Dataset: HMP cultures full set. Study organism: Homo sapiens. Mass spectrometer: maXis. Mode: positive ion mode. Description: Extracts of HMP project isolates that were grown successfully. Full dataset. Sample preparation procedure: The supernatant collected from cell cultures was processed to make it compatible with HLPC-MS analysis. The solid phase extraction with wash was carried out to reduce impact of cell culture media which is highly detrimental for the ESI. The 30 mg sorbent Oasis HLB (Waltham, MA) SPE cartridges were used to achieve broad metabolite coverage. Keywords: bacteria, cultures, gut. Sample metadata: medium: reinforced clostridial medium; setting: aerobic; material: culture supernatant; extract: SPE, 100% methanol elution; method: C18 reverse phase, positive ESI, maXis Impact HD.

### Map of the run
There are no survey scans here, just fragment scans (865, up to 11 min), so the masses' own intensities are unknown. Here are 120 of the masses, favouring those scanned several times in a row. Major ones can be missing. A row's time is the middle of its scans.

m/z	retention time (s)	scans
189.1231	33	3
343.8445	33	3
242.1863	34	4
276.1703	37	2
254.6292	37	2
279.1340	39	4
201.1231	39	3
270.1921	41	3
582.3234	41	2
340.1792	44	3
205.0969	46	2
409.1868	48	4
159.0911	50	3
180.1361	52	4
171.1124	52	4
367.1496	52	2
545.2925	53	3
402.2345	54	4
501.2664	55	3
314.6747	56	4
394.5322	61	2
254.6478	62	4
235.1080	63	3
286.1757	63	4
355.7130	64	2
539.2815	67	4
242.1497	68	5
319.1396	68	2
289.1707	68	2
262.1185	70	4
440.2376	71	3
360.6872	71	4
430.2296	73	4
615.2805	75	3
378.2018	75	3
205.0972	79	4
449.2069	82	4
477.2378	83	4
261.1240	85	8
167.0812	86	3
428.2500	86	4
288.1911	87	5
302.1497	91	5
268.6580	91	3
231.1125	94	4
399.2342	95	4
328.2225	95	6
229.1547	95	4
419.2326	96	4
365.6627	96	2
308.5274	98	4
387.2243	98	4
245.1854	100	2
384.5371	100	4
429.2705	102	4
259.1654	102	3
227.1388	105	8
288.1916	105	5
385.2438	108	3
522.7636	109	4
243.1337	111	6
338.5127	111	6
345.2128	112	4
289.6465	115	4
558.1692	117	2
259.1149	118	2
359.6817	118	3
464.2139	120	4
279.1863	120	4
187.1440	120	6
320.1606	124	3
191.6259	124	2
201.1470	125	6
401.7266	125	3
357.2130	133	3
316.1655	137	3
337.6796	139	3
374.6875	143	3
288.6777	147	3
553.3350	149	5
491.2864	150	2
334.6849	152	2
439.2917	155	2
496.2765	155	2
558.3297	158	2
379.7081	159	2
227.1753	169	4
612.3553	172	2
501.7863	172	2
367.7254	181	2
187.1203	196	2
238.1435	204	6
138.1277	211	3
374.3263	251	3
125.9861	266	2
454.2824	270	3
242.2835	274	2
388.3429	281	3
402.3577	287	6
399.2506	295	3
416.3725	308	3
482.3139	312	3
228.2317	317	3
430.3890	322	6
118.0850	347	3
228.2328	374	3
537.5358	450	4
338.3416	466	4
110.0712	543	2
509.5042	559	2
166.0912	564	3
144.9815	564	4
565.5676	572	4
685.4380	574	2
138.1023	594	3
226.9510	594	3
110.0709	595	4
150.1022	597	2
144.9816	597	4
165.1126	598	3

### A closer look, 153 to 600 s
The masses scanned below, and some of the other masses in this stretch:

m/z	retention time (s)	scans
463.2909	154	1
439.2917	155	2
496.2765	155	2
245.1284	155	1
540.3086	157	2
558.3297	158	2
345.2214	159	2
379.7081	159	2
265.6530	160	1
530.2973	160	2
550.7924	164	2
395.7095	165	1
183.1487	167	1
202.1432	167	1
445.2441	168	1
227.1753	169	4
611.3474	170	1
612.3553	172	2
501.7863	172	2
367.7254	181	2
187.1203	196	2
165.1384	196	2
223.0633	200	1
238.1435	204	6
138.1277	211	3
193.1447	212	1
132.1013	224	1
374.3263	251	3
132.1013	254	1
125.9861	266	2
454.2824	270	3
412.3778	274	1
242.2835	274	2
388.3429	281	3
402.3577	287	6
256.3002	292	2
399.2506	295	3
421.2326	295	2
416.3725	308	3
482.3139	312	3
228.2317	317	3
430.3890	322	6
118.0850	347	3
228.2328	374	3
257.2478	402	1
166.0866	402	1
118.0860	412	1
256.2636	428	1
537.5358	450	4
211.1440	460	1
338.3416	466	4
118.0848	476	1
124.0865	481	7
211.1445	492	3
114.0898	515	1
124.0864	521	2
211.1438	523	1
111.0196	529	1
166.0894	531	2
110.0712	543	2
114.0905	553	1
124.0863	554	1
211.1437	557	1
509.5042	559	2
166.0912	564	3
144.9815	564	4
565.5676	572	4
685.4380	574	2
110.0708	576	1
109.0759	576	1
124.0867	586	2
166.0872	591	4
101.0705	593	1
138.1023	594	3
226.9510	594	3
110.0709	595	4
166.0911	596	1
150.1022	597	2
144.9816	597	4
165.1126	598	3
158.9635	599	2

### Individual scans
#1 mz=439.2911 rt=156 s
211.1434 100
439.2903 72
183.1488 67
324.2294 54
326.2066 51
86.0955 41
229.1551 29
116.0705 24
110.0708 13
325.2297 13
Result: C22H39N4O5+; most likely C22H38N4O5 as [M+H]+. No structure assigned. Class: Polypeptides.
Peak assignments:
  439.2903: C22H39N4O5+ precursor
  326.2066: C16H28N3O4+ loss of C6H11NO
  229.1551: C11H21N2O3+
  211.1434: C11H19N2O2+
  183.1488: C10H19N2O+
  116.0705: C5H10NO2+
  110.0708: C5H8N3+
  86.0955: C5H12N+
Chance of each structure for C22H38N4O5 [M+H]+:
  CC(C)CC(N)C(=O)N1CCCC1C(=O)NC(CC(C)C)C(=O)N1CCCC1C(=O)O (in silico) 7%
  CCC(C)C(N)C(=O)N1CCCC1C(=O)NC(CC(C)C)C(=O)N1CCCC1C(=O)O (in silico) 4%
  CCC(C)C(NC(=O)C1CCCN1C(=O)C(N)CC(C)C)C(=O)N1CCCC1C(=O)O (in silico) 3%
  none of these 86%

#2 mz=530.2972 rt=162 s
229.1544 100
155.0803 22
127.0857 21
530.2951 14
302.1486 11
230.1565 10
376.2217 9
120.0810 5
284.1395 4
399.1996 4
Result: C27H40N5O6+; most likely C27H39N5O6 as [M+H]+. No structure assigned. Class: Polypeptides.
Peak assignments:
  530.2951: C27H40N5O6+ precursor
  376.2217: C20H30N3O4+ loss of C7H10N2O2
  302.1486: C16H20N3O3+
  229.1544: C11H21N2O3+
  155.0803: C7H11N2O2+
  127.0857: C6H11N2O+
Chance of each structure for C27H39N5O6 [M+H]+:
  CCC(C)C(NC(=O)C1CCCN1C(=O)C(Cc1ccccc1)NC(=O)C1CCCN1C(=O)CN)C(=O)O 49%
  CC(C)CC(NC(=O)C1CCCN1C(=O)C(Cc1ccccc1)NC(=O)C1CCCN1C(=O)CN)C(=O)O 21%
  none of these 30%

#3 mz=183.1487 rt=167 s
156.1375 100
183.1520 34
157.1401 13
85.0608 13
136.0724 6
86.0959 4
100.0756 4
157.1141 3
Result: C10H19N2O+; most likely C10H18N2O as [M+H]+. No structure assigned.
Peak assignments:
  156.1375: C9H18NO+ loss of HCN

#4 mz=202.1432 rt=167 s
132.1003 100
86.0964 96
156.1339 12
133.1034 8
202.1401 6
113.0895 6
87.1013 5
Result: C10H20NO3+; most likely C10H19NO3 as [M+H]+. No structure assigned. Class: Carboxylic acids and derivatives.
Peak assignments:
  132.1003: C6H14NO2+ loss of C4H6O
  86.0964: C5H12N+ loss of C5H8O3
Chance of each structure for C10H19NO3 [M+H]+:
  3-methyl-2-(2-methylpropanoylamino)pentanoic acid, CCC(C)C(NC(=O)C(C)C)C(=O)O 6%
  C4:0 N-Acyl Leucine, CCCC(=O)NC(CC(C)C)C(=O)O 4%
  none of these 90%

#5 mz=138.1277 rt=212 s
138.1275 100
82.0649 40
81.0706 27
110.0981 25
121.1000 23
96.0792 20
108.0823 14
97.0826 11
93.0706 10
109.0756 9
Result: The ion is C9H16N+. May be an in-source fragment.
Peak assignments:
  138.1275: C9H16N+ precursor
  121.1000: C9H13+ loss of NH3
  96.0792: C6H10N+ loss of C3H6
  93.0706: C7H9+ loss of C2H7N
  82.0649: C5H8N+ loss of C4H8
  81.0706: C6H9+ loss of C3H7N

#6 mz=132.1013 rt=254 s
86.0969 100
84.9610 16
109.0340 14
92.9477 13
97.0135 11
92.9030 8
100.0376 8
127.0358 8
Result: C6H14NO2+; most likely C6H13NO2 as [M+H]+. No structure assigned. Class: Carboxylic acids and derivatives.
Peak assignments:
  86.0969: C5H12N+ loss of CH2O2
Chance of each structure for C6H13NO2 [M+H]+:
  Isoleucine, CCC(C)C(N)C(=O)O 15%
  Leucine, CC(C)CC(N)C(=O)O 5%
  none of these 80%

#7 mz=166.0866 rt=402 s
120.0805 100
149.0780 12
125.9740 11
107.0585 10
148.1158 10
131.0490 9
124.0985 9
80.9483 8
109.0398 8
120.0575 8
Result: C9H12NO2+; most likely C9H11NO2 as [M+H]+. No structure assigned.
Peak assignments:
  131.0490: C9H7O+ loss of H2O + NH3
Chance of each structure for C9H11NO2 [M+H]+:
  Phenylalanine, NC(Cc1ccccc1)C(=O)O 44%
  none of these 56%

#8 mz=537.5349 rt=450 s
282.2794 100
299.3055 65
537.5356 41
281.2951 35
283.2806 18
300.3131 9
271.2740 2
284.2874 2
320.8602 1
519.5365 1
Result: [M+H]+ of C34H68N2O2; a weak lead is N-[2-(hexadecanoylamino)ethyl]hexadecanamide, CCCCCCCCCCCCCCCC(=O)NCCNC(=O)CCCCCCCCCCCCCCC or something close to it. Class: Fatty Acyls.
Peak assignments:
  537.5356: C34H69N2O2+ precursor
  299.3055: C18H39N2O+
  282.2794: C18H36NO+
  281.2951: C18H37N2+

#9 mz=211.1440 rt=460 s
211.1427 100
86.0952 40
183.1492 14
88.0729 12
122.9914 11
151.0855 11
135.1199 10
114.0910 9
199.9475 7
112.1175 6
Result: C11H19N2O2+; most likely C11H18N2O2 as [M+H]+. No structure assigned. Class: Carboxylic acids and derivatives.
Peak assignments:
  211.1427: C11H19N2O2+ precursor
  183.1492: C10H19N2O+ loss of CO
  151.0855: C8H11N2O+ loss of C3H8O
  114.0910: C6H12NO+ loss of C5H7NO
  86.0952: C5H12N+ loss of C6H7NO2
Chance of each structure for C11H18N2O2 [M+H]+:
  Cyclo(proline-leucine), CC(C)CC1NC(=O)C2CCCN2C1=O 26%
  CCCCC1NC(=O)C2CCCN2C1=O 4%
  none of these 70%

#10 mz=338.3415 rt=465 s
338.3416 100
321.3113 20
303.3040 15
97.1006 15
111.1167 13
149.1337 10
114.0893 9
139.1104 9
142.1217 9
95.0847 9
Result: C22H44NO+; most likely C22H43NO as [M+H]+. No structure assigned. Class: Fatty Acyls.
Peak assignments:
  338.3416: C22H44NO+ precursor
  321.3113: C22H41O+ loss of NH3
  303.3040: C22H39+ loss of H2O + NH3
  142.1217: C8H16NO+ loss of C14H28
  139.1104: C9H15O+ loss of C13H29N
  111.1167: C8H15+
  97.1006: C7H13+
  95.0847: C7H11+

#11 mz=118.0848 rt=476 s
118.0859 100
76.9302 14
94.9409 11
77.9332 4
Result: Ion formula probably C5H12NO2+.

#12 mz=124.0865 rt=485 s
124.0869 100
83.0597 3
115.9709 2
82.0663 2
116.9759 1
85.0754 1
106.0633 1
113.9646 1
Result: The ion is C6H10N3+.

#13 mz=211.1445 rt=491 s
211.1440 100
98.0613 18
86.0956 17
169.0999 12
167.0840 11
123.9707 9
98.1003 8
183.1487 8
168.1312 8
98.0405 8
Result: C11H19N2O2+; most likely C11H18N2O2 as [M+H]+. No structure assigned.

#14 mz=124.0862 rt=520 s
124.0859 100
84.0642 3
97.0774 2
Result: Ion formula probably C6H10N3+. A better scan would help confirm this.

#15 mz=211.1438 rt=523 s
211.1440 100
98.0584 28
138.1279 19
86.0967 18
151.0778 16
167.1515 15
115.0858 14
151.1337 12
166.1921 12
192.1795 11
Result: C11H19N2O2+; most likely C11H18N2O2 as [M+H]+. No structure assigned.

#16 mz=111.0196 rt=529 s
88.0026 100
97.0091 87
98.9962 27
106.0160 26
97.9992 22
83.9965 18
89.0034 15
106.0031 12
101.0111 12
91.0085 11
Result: Ion formula probably C2H8O3P+. A better scan would help confirm this. Some main peaks are unassigned, so the spectrum may be mixed.

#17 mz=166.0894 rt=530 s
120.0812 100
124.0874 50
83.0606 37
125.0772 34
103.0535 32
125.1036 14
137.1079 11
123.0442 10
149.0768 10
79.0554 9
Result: No annotation.

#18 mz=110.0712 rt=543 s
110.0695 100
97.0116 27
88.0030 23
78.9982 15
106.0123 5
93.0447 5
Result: C5H8N3+; most likely C5H7N3 as [M+H]+. No structure assigned.

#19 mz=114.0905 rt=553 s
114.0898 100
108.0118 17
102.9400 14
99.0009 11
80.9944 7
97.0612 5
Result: Ion formula probably C6H12NO+. A better scan would help confirm this.

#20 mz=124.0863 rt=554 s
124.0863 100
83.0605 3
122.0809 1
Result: The ion is C6H10N3+. A better scan would help confirm this.
Peak assignments:
  83.0605: C4H7N2+ loss of C2H3N

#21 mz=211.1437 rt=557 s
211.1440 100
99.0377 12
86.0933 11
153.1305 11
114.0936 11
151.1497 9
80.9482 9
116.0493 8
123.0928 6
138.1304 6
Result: Ion formula probably C11H19N2O2+.

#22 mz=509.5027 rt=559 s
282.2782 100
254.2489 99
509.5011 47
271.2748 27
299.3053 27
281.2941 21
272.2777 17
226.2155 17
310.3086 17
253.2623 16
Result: C32H65N2O2+; most likely C32H64N2O2 as [M+H]+. No structure assigned. Class: Fatty Acyls.
Peak assignments:
  509.5011: C32H65N2O2+ precursor
  310.3086: C20H40NO+ loss of C12H25NO
  299.3053: C18H39N2O+
  282.2782: C18H36NO+
  281.2941: C18H37N2+
  271.2748: C16H35N2O+
  253.2623: C16H33N2+
  226.2155: C14H28NO+
Chance of each structure for C32H64N2O2 [M+H]+:
  N-[2-(tetradecanoylamino)ethyl]hexadecanamide, CCCCCCCCCCCCCCCC(=O)NCCNC(=O)CCCCCCCCCCCCC 50%
  none of these 50%

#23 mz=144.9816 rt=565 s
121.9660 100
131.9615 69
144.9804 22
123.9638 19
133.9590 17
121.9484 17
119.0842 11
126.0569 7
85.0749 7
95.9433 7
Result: Likely inorganic or metal-containing ion.

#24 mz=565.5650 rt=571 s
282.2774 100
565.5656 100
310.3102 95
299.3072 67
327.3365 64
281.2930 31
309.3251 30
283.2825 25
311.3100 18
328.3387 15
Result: [M+H]+ of C36H72N2O2; probably N-[2-(hexadecanoylamino)ethyl]octadecanamide, CCCCCCCCCCCCCCCCCC(=O)NCCNC(=O)CCCCCCCCCCCCCCC or a near isomer.
Peak assignments:
  565.5656: C36H73N2O2+ precursor
  327.3365: C20H43N2O+
  310.3102: C20H40NO+
  309.3251: C20H41N2+
  282.2774: C18H36NO+
  281.2930: C18H37N2+

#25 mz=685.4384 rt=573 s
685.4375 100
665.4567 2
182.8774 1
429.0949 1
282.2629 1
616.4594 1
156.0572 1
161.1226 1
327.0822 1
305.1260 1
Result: Ion formula probably C42H63NaO4P+. A better scan would help confirm this.

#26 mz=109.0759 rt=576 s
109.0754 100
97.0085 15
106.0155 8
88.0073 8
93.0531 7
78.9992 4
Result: C6H9N2+; most likely C6H8N2 as [M+H]+. No structure assigned.

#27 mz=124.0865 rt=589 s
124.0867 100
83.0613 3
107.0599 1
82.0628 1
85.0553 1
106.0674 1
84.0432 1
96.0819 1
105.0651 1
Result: The ion is C6H10N3+. A better scan would help confirm this.

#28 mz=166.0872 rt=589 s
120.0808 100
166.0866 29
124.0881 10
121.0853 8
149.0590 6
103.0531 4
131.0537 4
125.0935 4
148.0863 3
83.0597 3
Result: Likely Phenylalanine, NC(Cc1ccccc1)C(=O)O (C9H11NO2, [M+H]+). A better scan would help confirm this.
Peak assignments:
  166.0866: C9H12NO2+ precursor
  149.0590: C9H9O2+ loss of NH3
Chance of each structure for C9H11NO2 [M+H]+:
  Phenylalanine, NC(Cc1ccccc1)C(=O)O 76%
  none of these 24%

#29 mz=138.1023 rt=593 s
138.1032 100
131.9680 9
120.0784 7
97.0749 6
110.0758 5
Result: Ion formula probably C7H12N3+.

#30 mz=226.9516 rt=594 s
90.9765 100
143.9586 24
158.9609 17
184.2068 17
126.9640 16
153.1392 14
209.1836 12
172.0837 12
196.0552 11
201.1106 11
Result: Ion formula probably C5H7O4S3+. A better scan would help confirm this. Some main peaks are unassigned, so the spectrum may be mixed.

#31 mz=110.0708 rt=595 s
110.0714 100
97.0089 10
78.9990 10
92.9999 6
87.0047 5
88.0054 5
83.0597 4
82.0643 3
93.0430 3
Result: The ion is C5H8N3+. A better scan would help confirm this.

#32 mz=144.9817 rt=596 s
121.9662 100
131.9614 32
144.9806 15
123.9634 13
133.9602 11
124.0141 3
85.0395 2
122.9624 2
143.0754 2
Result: Likely inorganic or metal-containing ion.

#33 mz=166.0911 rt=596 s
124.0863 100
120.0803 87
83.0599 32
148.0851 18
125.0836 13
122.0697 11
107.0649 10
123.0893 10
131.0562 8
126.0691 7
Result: Unassigned.

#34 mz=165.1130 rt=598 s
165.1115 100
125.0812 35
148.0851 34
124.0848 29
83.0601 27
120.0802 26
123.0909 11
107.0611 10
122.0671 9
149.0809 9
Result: Ion formula probably C8H13N4+.

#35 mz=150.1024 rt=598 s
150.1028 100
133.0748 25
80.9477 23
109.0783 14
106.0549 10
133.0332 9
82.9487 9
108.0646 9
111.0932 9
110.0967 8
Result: Ion formula probably C8H12N3+.

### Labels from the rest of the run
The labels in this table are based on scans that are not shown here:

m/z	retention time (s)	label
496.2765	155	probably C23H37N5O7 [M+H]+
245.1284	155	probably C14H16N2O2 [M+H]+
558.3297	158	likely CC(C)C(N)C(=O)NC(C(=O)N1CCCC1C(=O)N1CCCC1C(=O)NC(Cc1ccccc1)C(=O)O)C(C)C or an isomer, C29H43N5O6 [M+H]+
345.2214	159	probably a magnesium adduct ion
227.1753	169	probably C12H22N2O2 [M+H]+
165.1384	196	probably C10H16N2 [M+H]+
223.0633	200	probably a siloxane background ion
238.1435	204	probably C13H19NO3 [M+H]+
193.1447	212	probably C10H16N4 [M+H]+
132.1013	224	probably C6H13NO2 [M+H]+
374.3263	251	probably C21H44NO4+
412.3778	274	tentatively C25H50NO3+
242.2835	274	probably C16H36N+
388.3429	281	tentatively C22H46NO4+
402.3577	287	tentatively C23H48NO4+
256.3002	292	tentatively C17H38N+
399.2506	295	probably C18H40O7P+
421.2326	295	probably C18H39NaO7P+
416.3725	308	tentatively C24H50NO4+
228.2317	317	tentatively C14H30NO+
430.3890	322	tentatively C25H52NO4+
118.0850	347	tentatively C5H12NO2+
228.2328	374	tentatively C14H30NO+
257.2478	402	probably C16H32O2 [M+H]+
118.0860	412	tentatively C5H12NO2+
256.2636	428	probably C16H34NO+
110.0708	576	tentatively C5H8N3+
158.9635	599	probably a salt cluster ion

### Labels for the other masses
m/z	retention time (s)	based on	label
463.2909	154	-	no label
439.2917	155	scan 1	probably C22H38N4O5 [M+H]+
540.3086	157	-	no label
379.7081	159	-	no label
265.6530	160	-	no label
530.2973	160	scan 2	probably C27H39N5O6 [M+H]+
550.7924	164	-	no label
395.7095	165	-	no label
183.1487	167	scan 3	probably C10H18N2O [M+H]+
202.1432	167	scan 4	probably C10H19NO3 [M+H]+
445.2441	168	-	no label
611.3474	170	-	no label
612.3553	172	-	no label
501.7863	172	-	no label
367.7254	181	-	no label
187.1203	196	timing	probably [M+Na]+ of the molecule that gives 165.1384 (C10H16N2)
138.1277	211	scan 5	C9H16N+
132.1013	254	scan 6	probably C6H13NO2 [M+H]+
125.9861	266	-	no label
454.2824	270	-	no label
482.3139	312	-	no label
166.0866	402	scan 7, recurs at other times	probably C9H11NO2 [M+H]+ (perhaps background, or a peak's tail)
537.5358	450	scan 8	tentatively N-[2-(hexadecanoylamino)ethyl]hexadecanamide or an isomer, C34H68N2O2 [M+H]+, usually a lab contaminant
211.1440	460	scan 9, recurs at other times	probably C11H18N2O2 [M+H]+ (perhaps background, or a peak's tail)
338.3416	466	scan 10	probably C22H43NO [M+H]+
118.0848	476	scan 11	tentatively C5H12NO2+
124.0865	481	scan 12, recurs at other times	probably C6H10N3+ (perhaps background, or a peak's tail)
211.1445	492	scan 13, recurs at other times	probably C11H18N2O2 [M+H]+ (perhaps background, or a peak's tail)
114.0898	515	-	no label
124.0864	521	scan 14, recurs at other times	tentatively C6H10N3+ (perhaps background, or a peak's tail)
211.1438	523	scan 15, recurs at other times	probably C11H18N2O2 [M+H]+ (perhaps background, or a peak's tail)
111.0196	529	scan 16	tentatively C2H8O3P+ (the spectrum may be mixed)
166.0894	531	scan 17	no label
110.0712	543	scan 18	probably C5H7N3 [M+H]+
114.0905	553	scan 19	tentatively C6H12NO+
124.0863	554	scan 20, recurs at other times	probably C6H10N3+ (perhaps background, or a peak's tail)
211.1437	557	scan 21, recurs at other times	tentatively C11H19N2O2+ (perhaps background, or a peak's tail)
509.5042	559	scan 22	probably C32H64N2O2 [M+H]+
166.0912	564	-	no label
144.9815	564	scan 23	probably an inorganic or metal-containing ion
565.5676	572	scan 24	likely N-[2-(hexadecanoylamino)ethyl]octadecanamide or an isomer, C36H72N2O2 [M+H]+, usually a lab contaminant
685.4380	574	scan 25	tentatively C42H63NaO4P+
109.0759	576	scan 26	probably C6H8N2 [M+H]+
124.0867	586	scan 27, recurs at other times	probably C6H10N3+ (perhaps background, or a peak's tail)
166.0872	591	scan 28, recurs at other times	likely Phenylalanine, C9H11NO2 [M+H]+ (perhaps background, or a peak's tail)
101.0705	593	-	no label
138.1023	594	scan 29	tentatively C7H12N3+
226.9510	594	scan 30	tentatively C5H7O4S3+ (the spectrum may be mixed)
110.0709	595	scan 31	probably C5H8N3+
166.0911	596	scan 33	no label
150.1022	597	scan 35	tentatively C8H12N3+
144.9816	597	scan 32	probably an inorganic or metal-containing ion
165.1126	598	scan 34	tentatively C8H13N4+

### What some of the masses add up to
- At 196 s, 2 masses probably come from one molecule, C10H16N2: 165.1384 [M+H]+ and 187.1203 [M+Na]+.